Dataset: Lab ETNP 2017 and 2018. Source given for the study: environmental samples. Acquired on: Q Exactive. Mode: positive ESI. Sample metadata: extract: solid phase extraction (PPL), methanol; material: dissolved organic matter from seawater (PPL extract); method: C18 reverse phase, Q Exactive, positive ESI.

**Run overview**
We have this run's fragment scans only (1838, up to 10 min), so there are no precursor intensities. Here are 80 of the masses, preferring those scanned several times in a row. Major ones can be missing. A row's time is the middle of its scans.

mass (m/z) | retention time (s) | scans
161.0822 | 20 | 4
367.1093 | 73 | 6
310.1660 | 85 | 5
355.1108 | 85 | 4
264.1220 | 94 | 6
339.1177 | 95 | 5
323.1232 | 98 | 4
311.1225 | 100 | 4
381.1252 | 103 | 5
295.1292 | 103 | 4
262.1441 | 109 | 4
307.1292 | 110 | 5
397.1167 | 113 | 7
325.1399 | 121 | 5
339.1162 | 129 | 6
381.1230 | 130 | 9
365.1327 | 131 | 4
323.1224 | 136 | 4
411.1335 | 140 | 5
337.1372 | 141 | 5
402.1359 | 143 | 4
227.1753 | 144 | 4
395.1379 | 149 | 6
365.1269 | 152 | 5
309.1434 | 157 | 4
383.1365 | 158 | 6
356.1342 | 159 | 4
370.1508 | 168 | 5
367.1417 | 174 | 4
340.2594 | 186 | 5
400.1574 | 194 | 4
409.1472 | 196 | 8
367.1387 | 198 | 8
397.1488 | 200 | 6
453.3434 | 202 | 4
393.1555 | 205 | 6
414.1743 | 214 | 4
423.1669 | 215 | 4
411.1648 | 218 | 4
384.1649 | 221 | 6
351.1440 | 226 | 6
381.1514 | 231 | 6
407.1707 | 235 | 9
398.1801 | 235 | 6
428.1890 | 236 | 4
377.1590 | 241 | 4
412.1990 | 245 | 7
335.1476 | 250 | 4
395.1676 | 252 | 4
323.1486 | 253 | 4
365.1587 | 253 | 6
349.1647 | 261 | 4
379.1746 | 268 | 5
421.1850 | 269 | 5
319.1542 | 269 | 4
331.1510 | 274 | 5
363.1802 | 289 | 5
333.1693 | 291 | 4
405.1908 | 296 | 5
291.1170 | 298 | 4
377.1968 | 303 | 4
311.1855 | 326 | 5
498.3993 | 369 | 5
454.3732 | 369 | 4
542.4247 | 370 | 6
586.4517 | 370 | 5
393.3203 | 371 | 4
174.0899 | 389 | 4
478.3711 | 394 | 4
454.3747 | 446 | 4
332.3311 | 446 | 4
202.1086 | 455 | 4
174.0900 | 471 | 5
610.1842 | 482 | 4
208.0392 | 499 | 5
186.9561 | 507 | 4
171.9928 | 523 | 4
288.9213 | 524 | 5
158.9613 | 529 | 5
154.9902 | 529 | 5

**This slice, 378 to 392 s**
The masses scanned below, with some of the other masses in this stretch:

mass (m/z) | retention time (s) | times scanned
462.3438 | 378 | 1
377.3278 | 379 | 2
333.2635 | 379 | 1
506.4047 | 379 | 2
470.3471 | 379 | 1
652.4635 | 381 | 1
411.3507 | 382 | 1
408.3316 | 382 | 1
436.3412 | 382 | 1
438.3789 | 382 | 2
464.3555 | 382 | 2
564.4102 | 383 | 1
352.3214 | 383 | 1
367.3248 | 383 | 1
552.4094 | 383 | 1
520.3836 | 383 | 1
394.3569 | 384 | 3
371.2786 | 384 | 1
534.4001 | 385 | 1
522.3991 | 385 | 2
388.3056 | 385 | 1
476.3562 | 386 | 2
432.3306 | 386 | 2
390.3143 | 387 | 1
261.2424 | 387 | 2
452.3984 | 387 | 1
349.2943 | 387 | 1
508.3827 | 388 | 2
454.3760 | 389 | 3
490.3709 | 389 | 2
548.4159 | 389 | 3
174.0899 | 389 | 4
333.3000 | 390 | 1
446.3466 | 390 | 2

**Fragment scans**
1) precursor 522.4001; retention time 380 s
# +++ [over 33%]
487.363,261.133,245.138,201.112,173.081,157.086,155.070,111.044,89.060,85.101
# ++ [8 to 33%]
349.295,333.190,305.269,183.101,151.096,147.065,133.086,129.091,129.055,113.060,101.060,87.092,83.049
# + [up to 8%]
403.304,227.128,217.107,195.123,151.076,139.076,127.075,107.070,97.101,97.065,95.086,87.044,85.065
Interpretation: Ion C27H56NO8+, likely [M+NH4]+ of C27H52O8; structure open. Confidence 0.74.
Structure candidates for C27H52O8 [M+NH4]+, most likely first:
- 15% CCCCCCCCCCCCCOCCOCCOCCOCCOC(=O)CCCCC(=O)O
- 85% other
Assigned peaks:
- 487.363 C27H51O7+ (loss of H2O + NH3)
- 403.304 C22H43O6+
- 349.295 C19H41O5+
- 305.269 C17H37O4+
- 261.133 C12H21O6+
- 245.138 C12H21O5+
- 227.128 C12H19O4+
- 217.107 C10H17O5+
- 201.112 C10H17O4+
- 195.123 C8H19O5+
- 183.101 C10H15O3+
- 173.081 C8H13O4+
- 157.086 C8H13O3+
- 155.070 C8H11O3+
- 151.096 C6H15O4+
- 151.076 C9H11O2+
- 147.065 C6H11O4+
- 139.076 C8H11O2+
- 129.091 C7H13O2+
- 129.055 C6H9O3+
- 127.075 C7H11O2+
- 113.060 C6H9O2+
- 111.044 C6H7O2+
- 107.070 C4H11O3+
- 101.060 C5H9O2+
- 97.101 C7H13+
- 97.065 C6H9O+
- 95.086 C7H11+
- 87.044 C4H7O2+
- 85.101 C6H13+
- 85.065 C5H9O+
- 83.049 C5H7O+

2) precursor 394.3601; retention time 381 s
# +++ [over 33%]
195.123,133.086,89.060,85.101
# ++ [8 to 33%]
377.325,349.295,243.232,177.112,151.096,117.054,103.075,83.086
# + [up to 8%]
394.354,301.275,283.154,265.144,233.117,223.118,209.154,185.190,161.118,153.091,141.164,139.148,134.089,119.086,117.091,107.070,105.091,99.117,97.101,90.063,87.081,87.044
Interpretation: Fragments with one fitting formula: 141.164 C10H21+, 133.086 C6H13O3+, 117.091 C6H13O2+, 117.054 C5H9O3+, 107.070 C4H11O3+, 103.075 C5H11O2+, 99.117 C7H15+, 97.101 C7H13+, 89.060 C4H9O2+, 87.081 C5H11O+, 85.101 C6H13+, 83.086 C6H11+. Formula: undetermined. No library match.

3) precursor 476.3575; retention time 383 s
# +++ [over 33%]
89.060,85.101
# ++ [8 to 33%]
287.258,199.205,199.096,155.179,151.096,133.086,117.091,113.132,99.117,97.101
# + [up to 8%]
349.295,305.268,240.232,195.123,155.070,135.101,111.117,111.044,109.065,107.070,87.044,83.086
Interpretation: Ion C25H50NO7+, likely [M+NH4]+ of C25H46O7; structure open. Confidence 0.82.
Assigned peaks:
- 305.268 C17H37O4+
- 287.258 C17H35O3+
- 199.205 C13H27O+
- 199.096 C10H15O4+
- 155.179 C11H23+
- 155.070 C8H11O3+
- 151.096 C6H15O4+
- 135.101 C6H15O3+
- 117.091 C6H13O2+
- 113.132 C8H17+
- 99.117 C7H15+
- 97.101 C7H13+
- 85.101 C6H13+
- 83.086 C6H11+

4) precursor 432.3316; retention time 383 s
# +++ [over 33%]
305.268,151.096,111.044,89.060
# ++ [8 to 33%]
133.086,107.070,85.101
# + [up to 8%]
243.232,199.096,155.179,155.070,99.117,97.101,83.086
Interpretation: Best ion formula, uncertain: C21H47NNaO6+. This ion alone may not settle the call. Confidence 0.75.
Assigned peaks:
- 305.268 C17H37O4+
- 155.070 C8H11O3+
- 151.096 C6H15O4+
- 111.044 C6H7O2+
- 107.070 C4H11O3+
- 85.101 C6H13+

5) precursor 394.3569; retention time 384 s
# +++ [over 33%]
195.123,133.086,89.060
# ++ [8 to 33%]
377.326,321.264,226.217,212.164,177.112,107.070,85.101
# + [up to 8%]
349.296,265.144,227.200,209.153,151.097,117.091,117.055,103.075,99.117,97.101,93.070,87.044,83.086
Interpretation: Fragments with one fitting formula: 151.097 C6H15O4+, 133.086 C6H13O3+, 107.070 C4H11O3+, 89.060 C4H9O2+, 85.101 C6H13+. Formula: undetermined. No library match.

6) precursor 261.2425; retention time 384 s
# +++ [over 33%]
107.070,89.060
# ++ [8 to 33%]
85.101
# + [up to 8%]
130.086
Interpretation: Composition C15H33O3+; not identified further. Confidence 1.00. Class: Organooxygen compounds.
Assigned peaks:
- 107.070 C4H11O3+
- 85.101 C6H13+

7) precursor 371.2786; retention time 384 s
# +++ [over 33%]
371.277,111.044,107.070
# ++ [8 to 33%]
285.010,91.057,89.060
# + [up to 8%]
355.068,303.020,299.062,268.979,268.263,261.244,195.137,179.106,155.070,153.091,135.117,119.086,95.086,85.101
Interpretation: Best ion formula, uncertain: C19H40NaO5+. This ion alone may not settle the call. Confidence 0.66.
Assigned peaks:
- 371.277 precursor
- 261.244 C15H33O3+
- 111.044 C6H7O2+
- 107.070 C4H11O3+
- 95.086 C7H11+
- 85.101 C6H13+

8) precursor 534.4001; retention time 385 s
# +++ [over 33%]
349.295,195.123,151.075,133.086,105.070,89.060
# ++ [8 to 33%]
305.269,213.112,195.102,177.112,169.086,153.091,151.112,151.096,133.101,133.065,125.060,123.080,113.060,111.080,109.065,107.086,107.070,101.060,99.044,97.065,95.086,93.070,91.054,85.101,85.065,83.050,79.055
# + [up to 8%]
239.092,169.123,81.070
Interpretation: Best ion formula, uncertain: C28H56NO8+. Confidence 0.61.
Assigned peaks:
- 349.295 C19H41O5+
- 305.269 C17H37O4+
- 239.092 C12H15O5+
- 213.112 C11H17O4+
- 195.123 C8H19O5+
- 195.102 C11H15O3+
- 169.123 C10H17O2+
- 169.086 C9H13O3+
- 153.091 C9H13O2+
- 151.112 C10H15O+
- 151.096 C6H15O4+
- 151.075 C9H11O2+
- 133.101 C10H13+
- 133.065 C9H9O+
- 125.060 C7H9O2+
- 123.080 C8H11O+
- 113.060 C6H9O2+
- 111.080 C7H11O+
- 109.065 C7H9O+
- 107.086 C8H11+
- 107.070 C4H11O3+
- 105.070 C8H9+
- 101.060 C5H9O2+
- 99.044 C5H7O2+
- 97.065 C6H9O+
- 95.086 C7H11+
- 93.070 C7H9+
- 91.054 C7H7+
- 85.101 C6H13+
- 85.065 C5H9O+
- 83.050 C5H7O+
- 81.070 C6H9+
- 79.055 C6H7+

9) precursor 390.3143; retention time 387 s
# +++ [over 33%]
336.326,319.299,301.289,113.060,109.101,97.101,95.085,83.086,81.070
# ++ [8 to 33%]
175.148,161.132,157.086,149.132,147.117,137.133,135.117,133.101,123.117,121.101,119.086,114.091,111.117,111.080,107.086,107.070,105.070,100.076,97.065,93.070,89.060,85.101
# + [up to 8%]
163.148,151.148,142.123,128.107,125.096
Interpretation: Fragments with one fitting formula: 163.148 C12H19+, 161.132 C12H17+, 157.086 C8H13O3+, 151.148 C11H19+, 149.132 C11H17+, 147.117 C11H15+, 142.123 C8H16NO+, 137.133 C10H17+, 135.117 C10H15+, 133.101 C10H13+, 128.107 C7H14NO+, 125.096 C8H13O+, 123.117 C9H15+, 121.101 C9H13+, 119.086 C9H11+, 114.091 C6H12NO+, 113.060 C6H9O2+, 111.117 C8H15+, 111.080 C7H11O+, 109.101 C8H13+, 107.086 C8H11+, 107.070 C4H11O3+, 105.070 C8H9+, 100.076 C5H10NO+, 97.101 C7H13+, 97.065 C6H9O+, 95.085 C7H11+, 93.070 C7H9+, 89.060 C4H9O2+, 85.101 C6H13+, 83.086 C6H11+, 81.070 C6H9+. Formula: undetermined. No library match.

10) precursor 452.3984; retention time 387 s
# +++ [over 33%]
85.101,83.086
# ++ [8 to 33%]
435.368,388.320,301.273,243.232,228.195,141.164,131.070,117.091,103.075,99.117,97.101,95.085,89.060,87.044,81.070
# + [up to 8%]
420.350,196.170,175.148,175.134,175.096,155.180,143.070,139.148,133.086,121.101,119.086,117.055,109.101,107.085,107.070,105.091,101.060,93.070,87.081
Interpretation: Fragments with one fitting formula: 155.180 C11H23+, 143.070 C7H11O3+, 141.164 C10H21+, 139.148 C10H19+, 131.070 C6H11O3+, 117.091 C6H13O2+, 117.055 C5H9O3+, 109.101 C8H13+, 107.085 C8H11+, 107.070 C4H11O3+, 103.075 C5H11O2+, 101.060 C5H9O2+, 99.117 C7H15+, 97.101 C7H13+, 95.085 C7H11+, 93.070 C7H9+, 89.060 C4H9O2+, 87.081 C5H11O+, 87.044 C4H7O2+, 85.101 C6H13+, 83.086 C6H11+, 81.070 C6H9+. Formula candidates: C30H50N3+, score 0.29. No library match.

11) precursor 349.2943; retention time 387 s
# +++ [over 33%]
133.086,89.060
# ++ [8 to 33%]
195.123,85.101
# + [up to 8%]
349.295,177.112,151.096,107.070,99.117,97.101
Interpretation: Composition C19H41O5+; not identified further. Confidence 1.00. Class: Organooxygen compounds.
Assigned peaks:
- 349.295 precursor
- 195.123 C8H19O5+
- 151.096 C6H15O4+
- 107.070 C4H11O3+
- 85.101 C6H13+

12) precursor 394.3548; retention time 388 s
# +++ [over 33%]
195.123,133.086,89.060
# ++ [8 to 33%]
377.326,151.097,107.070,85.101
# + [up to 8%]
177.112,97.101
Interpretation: Ion C21H48NO5+, likely [M+NH4]+ of C21H44O5; structure open. Confidence 0.99. Class: Organooxygen compounds.
Structure candidates for C21H44O5 [M+NH4]+, most likely first:
- 39% 2-[2-[2-(2-tridecoxyethoxy)ethoxy]ethoxy]ethanol, CCCCCCCCCCCCCOCCOCCOCCOCCO
- 11% 2-[2-[2-[2-(11-methyldodecoxy)ethoxy]ethoxy]ethoxy]ethanol, CC(C)CCCCCCCCCCOCCOCCOCCOCCO
- 3% CCCCCCCCCC(C)CCOCCOCCOCCOCCO (in silico)
- 47% other
Assigned peaks:
- 377.326 C21H45O5+ (loss of NH3)
- 195.123 C8H19O5+
- 151.097 C6H15O4+
- 107.070 C4H11O3+
- 85.101 C6H13+

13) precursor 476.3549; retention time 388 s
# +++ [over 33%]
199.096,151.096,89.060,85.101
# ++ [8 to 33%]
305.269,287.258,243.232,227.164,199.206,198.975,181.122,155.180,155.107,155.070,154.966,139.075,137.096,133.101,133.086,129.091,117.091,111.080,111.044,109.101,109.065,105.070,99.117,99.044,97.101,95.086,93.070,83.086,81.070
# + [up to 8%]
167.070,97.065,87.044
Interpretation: Composition C23H51NNaO7+; not identified further. This ion alone may not settle the call. Confidence 0.95.
Assigned peaks:
- 305.269 C17H37O4+
- 287.258 C17H35O3+
- 243.232 C15H31O2+
- 227.164 C13H23O3+
- 199.206 C13H27O+
- 199.096 C10H15O4+
- 181.122 C11H17O2+
- 167.070 C9H11O3+
- 155.180 C11H23+
- 155.107 C9H15O2+
- 155.070 C8H11O3+
- 151.096 C6H15O4+
- 139.075 C8H11O2+
- 137.096 C9H13O+
- 133.101 C10H13+
- 133.086 C6H13O3+
- 129.091 C7H13O2+
- 117.091 C6H13O2+
- 111.080 C7H11O+
- 111.044 C6H7O2+
- 109.101 C8H13+
- 109.065 C7H9O+
- 105.070 C8H9+
- 99.117 C7H15+
- 99.044 C5H7O2+
- 97.101 C7H13+
- 97.065 C6H9O+
- 95.086 C7H11+
- 93.070 C7H9+
- 89.060 C4H9O2+
- 87.044 C4H7O2+
- 85.101 C6H13+
- 83.086 C6H11+
- 81.070 C6H9+

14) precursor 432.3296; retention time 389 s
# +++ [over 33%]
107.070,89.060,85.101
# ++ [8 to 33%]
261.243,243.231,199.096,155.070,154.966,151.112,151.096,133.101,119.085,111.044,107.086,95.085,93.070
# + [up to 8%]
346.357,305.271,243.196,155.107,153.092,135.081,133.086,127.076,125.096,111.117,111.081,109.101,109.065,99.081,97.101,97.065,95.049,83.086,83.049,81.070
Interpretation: Composition C21H47NNaO6+; not identified further. This ion alone may not settle the call. Confidence 0.98.
Assigned peaks:
- 261.243 C15H33O3+
- 243.231 C15H31O2+
- 155.107 C9H15O2+
- 155.070 C8H11O3+
- 153.092 C9H13O2+
- 151.112 C10H15O+
- 151.096 C6H15O4+
- 133.101 C10H13+
- 127.076 C7H11O2+
- 119.085 C9H11+
- 111.117 C8H15+
- 111.081 C7H11O+
- 111.044 C6H7O2+
- 109.101 C8H13+
- 109.065 C7H9O+
- 107.086 C8H11+
- 107.070 C4H11O3+
- 99.081 C6H11O+
- 97.101 C7H13+
- 97.065 C6H9O+
- 95.085 C7H11+
- 95.049 C6H7O+
- 93.070 C7H9+
- 85.101 C6H13+
- 83.086 C6H11+
- 83.049 C5H7O+
- 81.070 C6H9+

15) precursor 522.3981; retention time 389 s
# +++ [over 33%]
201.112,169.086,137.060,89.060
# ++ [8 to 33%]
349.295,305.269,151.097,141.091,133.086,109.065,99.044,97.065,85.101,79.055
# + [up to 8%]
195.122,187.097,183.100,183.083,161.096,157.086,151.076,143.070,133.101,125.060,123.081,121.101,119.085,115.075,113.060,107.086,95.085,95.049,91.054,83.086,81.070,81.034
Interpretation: Ion C27H56NO8+, likely [M+NH4]+ of C27H52O8; structure open. Confidence 0.97.
Assigned peaks:
- 349.295 C19H41O5+
- 305.269 C17H37O4+
- 201.112 C10H17O4+
- 195.122 C8H19O5+
- 187.097 C9H15O4+
- 169.086 C9H13O3+
- 161.096 C11H13O+
- 157.086 C8H13O3+
- 151.097 C6H15O4+
- 151.076 C9H11O2+
- 143.070 C7H11O3+
- 141.091 C8H13O2+
- 137.060 C8H9O2+
- 133.101 C10H13+
- 125.060 C7H9O2+
- 123.081 C8H11O+
- 121.101 C9H13+
- 119.085 C9H11+
- 115.075 C6H11O2+
- 113.060 C6H9O2+
- 109.065 C7H9O+
- 107.086 C8H11+
- 99.044 C5H7O2+
- 97.065 C6H9O+
- 95.085 C7H11+
- 95.049 C6H7O+
- 91.054 C7H7+
- 85.101 C6H13+
- 83.086 C6H11+
- 81.070 C6H9+
- 81.034 C5H5O+
- 79.055 C6H7+

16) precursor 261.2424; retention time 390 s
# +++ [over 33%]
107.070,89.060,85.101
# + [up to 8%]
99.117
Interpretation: Composition C15H33O3+; not identified further. Confidence 1.00. Class: Organooxygen compounds.
Assigned peaks:
- 107.070 C4H11O3+
- 85.101 C6H13+

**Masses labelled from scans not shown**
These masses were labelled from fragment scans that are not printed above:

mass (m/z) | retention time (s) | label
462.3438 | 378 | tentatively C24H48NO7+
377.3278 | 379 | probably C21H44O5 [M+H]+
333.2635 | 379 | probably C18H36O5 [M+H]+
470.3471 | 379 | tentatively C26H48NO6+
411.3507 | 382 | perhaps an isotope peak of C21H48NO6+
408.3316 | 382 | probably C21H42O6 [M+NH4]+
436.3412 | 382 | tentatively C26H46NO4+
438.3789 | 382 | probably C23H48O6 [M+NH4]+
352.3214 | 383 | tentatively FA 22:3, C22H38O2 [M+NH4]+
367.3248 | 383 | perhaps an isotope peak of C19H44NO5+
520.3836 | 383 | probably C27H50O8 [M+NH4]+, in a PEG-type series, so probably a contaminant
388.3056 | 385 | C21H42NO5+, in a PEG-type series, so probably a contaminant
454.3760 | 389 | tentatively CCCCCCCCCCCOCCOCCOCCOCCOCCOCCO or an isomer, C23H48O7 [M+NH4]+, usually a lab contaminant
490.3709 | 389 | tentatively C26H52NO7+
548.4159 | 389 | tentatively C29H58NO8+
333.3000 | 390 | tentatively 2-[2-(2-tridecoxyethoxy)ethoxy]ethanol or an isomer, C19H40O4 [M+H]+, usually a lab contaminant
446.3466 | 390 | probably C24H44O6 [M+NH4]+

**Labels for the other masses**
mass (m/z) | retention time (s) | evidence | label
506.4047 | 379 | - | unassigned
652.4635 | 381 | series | probably an ethoxylated polymer, in a series with steps of C2H4O
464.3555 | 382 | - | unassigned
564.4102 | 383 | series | probably an ethoxylated polymer, in a series with steps of C2H4O
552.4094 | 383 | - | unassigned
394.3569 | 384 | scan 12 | probably C21H44O5 [M+NH4]+
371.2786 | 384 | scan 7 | tentatively C19H40NaO5+
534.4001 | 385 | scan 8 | tentatively C28H56NO8+
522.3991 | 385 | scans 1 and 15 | probably C27H52O8 [M+NH4]+
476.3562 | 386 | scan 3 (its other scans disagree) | probably C25H46O7 [M+NH4]+, in a PEG-type series, so probably a contaminant
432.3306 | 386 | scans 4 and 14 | tentatively C21H47NNaO6+, in a PEG-type series, so probably a contaminant
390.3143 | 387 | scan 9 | unassigned
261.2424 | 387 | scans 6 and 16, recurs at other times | C15H33O3+ (perhaps background, or a peak's tail)
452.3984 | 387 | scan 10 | unassigned
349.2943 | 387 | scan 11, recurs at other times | C19H41O5+ (perhaps background, or a peak's tail)
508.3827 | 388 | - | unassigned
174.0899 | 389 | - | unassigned